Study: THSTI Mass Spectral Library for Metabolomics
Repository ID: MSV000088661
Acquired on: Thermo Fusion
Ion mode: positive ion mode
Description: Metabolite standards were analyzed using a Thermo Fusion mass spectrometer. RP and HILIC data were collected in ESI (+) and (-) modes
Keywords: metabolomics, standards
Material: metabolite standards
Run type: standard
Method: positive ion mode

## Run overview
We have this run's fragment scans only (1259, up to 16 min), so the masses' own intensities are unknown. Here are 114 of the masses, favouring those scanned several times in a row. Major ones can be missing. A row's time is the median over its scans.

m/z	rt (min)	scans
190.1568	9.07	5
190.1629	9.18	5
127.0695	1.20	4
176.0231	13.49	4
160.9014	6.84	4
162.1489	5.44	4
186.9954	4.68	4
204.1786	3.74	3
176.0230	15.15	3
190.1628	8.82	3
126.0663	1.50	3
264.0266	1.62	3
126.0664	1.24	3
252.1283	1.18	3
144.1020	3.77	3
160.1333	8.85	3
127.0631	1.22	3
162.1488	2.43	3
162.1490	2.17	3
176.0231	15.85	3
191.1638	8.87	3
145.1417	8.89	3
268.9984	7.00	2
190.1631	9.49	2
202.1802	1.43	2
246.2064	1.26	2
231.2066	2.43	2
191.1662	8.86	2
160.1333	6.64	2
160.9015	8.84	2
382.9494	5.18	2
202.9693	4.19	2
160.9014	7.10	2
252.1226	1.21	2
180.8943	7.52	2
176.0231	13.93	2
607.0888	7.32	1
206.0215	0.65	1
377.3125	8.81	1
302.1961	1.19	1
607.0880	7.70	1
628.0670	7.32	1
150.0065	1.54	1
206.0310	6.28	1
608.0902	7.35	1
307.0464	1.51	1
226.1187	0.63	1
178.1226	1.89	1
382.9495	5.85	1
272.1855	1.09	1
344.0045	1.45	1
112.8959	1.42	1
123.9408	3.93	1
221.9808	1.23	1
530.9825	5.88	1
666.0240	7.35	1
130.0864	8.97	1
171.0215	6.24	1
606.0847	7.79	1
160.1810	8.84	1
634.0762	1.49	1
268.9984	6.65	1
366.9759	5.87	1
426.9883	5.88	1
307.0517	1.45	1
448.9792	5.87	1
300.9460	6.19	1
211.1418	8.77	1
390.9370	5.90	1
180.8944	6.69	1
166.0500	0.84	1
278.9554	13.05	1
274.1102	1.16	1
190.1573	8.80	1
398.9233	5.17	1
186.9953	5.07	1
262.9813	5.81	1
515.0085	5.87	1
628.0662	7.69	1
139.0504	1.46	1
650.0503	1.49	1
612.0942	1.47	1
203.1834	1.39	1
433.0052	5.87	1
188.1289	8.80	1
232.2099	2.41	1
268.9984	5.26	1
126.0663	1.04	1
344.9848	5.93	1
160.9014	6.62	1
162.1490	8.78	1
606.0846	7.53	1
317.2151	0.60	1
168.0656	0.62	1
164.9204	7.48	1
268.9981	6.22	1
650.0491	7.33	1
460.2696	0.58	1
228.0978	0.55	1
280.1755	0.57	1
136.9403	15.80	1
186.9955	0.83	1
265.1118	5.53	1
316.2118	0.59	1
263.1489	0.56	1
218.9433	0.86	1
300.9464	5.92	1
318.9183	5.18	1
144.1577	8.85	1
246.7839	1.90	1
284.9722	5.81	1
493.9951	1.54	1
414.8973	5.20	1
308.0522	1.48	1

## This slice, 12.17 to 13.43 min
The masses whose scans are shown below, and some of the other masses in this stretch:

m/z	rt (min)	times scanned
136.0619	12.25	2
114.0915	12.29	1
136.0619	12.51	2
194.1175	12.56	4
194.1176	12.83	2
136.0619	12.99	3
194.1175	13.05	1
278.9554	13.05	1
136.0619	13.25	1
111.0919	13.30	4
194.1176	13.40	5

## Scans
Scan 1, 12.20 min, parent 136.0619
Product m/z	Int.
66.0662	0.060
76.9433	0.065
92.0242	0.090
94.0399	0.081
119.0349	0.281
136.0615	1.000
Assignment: Composition C5H6N5+; not identified further. Likely class: Imidazopyrimidines.
Peak assignments: 136.0615 = C5H6N5+ (precursor); 119.0349 = C5H3N4+ (NH3 lost); 94.0399 = C4H4N3+ (CH2N2 lost); 92.0242 = C4H2N3+ (CH4N2 lost)

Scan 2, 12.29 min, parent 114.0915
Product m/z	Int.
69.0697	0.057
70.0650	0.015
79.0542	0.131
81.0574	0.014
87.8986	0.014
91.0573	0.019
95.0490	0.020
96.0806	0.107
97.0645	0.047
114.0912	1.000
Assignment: Composition C6H12NO+; not identified further.
Peak assignments: 114.0912 = C6H12NO+ (precursor); 97.0645 = C6H9O+ (NH3 lost); 96.0806 = C6H10N+ (H2O lost); 79.0542 = C6H7+ (H2O + NH3 lost); 70.0650 = C4H8N+ (C2H4O lost); 69.0697 = C5H9+ (CH3NO lost)

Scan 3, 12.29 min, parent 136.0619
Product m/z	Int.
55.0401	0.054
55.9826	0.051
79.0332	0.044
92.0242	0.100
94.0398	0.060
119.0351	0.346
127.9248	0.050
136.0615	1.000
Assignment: Composition C5H6N5+; not identified further. Likely class: Imidazopyrimidines.
Peak assignments: 136.0615 = C5H6N5+ (precursor); 119.0351 = C5H3N4+ (NH3 lost); 94.0398 = C4H4N3+ (CH2N2 lost); 92.0242 = C4H2N3+ (CH4N2 lost)

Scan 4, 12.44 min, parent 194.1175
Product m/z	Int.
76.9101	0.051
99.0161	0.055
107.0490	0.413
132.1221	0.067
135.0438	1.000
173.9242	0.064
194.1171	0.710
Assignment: Composition C11H16NO2+; not identified further.
Peak assignments: 194.1171 = C11H16NO2+ (precursor); 135.0438 = C8H7O2+ (C3H9N lost); 107.0490 = C7H7O+ (C4H9NO lost)

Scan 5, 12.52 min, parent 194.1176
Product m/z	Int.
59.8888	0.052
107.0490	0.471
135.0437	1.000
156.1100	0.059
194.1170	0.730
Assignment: Composition C11H16NO2+; not identified further.
Peak assignments: 194.1170 = C11H16NO2+ (precursor); 135.0437 = C8H7O2+ (C3H9N lost); 107.0490 = C7H7O+ (C4H9NO lost)

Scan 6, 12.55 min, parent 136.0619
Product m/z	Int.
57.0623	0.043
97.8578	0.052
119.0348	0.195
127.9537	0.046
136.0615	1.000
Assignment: Composition C5H6N5+; not identified further.
Peak assignments: 136.0615 = C5H6N5+ (precursor); 119.0348 = C5H3N4+ (NH3 lost)

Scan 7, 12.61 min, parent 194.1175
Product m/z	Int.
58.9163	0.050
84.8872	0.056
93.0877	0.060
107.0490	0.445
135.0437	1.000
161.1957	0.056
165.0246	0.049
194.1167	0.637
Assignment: Composition C11H16NO2+; not identified further.
Peak assignments: 194.1167 = C11H16NO2+ (precursor); 135.0437 = C8H7O2+ (C3H9N lost); 107.0490 = C7H7O+ (C4H9NO lost)

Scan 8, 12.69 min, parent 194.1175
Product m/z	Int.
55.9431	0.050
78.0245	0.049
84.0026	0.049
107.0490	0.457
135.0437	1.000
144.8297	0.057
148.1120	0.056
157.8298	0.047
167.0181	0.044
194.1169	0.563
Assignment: Composition C11H16NO2+; not identified further.
Peak assignments: 194.1169 = C11H16NO2+ (precursor); 148.1120 = C10H14N+ (CH2O2 lost); 135.0437 = C8H7O2+ (C3H9N lost); 107.0490 = C7H7O+ (C4H9NO lost)

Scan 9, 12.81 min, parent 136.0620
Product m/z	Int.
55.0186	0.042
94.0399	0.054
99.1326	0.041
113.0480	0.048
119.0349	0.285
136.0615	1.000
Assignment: Composition C5H6N5+; not identified further. Likely class: Imidazopyrimidines.
Peak assignments: 136.0615 = C5H6N5+ (precursor); 119.0349 = C5H3N4+ (NH3 lost); 94.0399 = C4H4N3+ (CH2N2 lost)

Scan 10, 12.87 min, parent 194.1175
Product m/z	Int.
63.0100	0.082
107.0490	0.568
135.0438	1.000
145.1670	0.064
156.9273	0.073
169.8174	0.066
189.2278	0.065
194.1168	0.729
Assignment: Composition C11H16NO2+; not identified further.
Peak assignments: 194.1168 = C11H16NO2+ (precursor); 135.0438 = C8H7O2+ (C3H9N lost); 107.0490 = C7H7O+ (C4H9NO lost)

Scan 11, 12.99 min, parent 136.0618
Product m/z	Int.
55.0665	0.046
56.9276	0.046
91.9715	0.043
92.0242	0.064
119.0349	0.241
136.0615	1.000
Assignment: Composition C5H6N5+; not identified further. Likely class: Imidazopyrimidines.
Peak assignments: 136.0615 = C5H6N5+ (precursor); 119.0349 = C5H3N4+ (NH3 lost); 92.0242 = C4H2N3+ (CH4N2 lost)

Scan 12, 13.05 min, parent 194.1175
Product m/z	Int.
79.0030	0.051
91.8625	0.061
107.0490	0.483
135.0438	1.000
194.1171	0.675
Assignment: Composition C11H16NO2+; not identified further.
Peak assignments: 194.1171 = C11H16NO2+ (precursor); 135.0438 = C8H7O2+ (C3H9N lost); 107.0490 = C7H7O+ (C4H9NO lost)

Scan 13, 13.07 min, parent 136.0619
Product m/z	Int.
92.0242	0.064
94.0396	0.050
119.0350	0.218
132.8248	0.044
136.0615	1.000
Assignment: Composition C5H6N5+; not identified further.
Peak assignments: 136.0615 = C5H6N5+ (precursor); 119.0350 = C5H3N4+ (NH3 lost); 94.0396 = C4H4N3+ (CH2N2 lost); 92.0242 = C4H2N3+ (CH4N2 lost)

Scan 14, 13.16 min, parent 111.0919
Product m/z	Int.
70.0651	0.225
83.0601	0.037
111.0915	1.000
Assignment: Composition C6H11N2+; not identified further.
Peak assignments: 111.0915 = C6H11N2+ (precursor); 83.0601 = C4H7N2+ (C2H4 lost); 70.0651 = C4H8N+ (C2H3N lost)

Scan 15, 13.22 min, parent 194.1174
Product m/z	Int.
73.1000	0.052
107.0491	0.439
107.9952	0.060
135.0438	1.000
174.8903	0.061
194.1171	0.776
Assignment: Composition C11H16NO2+; not identified further.
Peak assignments: 194.1171 = C11H16NO2+ (precursor); 135.0438 = C8H7O2+ (C3H9N lost); 107.0491 = C7H7O+ (C4H9NO lost)

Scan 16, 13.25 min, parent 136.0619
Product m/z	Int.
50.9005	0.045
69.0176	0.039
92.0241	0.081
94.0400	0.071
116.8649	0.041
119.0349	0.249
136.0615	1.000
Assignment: Composition C5H6N5+; not identified further.
Peak assignments: 136.0615 = C5H6N5+ (precursor); 119.0349 = C5H3N4+ (NH3 lost); 94.0400 = C4H4N3+ (CH2N2 lost); 92.0241 = C4H2N3+ (CH4N2 lost)

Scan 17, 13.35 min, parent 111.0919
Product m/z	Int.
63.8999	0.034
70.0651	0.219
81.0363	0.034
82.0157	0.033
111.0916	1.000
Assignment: Composition C6H11N2+; not identified further.
Peak assignments: 111.0916 = C6H11N2+ (precursor); 70.0651 = C4H8N+ (C2H3N lost)

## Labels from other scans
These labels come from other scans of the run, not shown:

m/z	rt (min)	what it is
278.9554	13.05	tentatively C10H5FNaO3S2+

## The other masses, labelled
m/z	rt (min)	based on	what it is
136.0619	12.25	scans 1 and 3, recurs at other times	C5H6N5+ (perhaps background, or a peak's tail)
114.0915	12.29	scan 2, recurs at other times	C6H12NO+ (perhaps background, or a peak's tail)
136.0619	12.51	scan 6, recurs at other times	C5H6N5+ (perhaps background, or a peak's tail)
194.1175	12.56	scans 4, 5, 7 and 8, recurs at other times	C11H16NO2+ (perhaps background, or a peak's tail)
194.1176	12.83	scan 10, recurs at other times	C11H16NO2+ (perhaps background, or a peak's tail)
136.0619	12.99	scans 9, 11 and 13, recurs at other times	C5H6N5+ (perhaps background, or a peak's tail)
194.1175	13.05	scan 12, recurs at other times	C11H16NO2+ (perhaps background, or a peak's tail)
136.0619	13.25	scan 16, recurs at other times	C5H6N5+ (perhaps background, or a peak's tail)
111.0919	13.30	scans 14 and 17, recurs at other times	C6H11N2+ (perhaps background, or a peak's tail)
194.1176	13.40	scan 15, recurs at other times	C11H16NO2+ (perhaps background, or a peak's tail)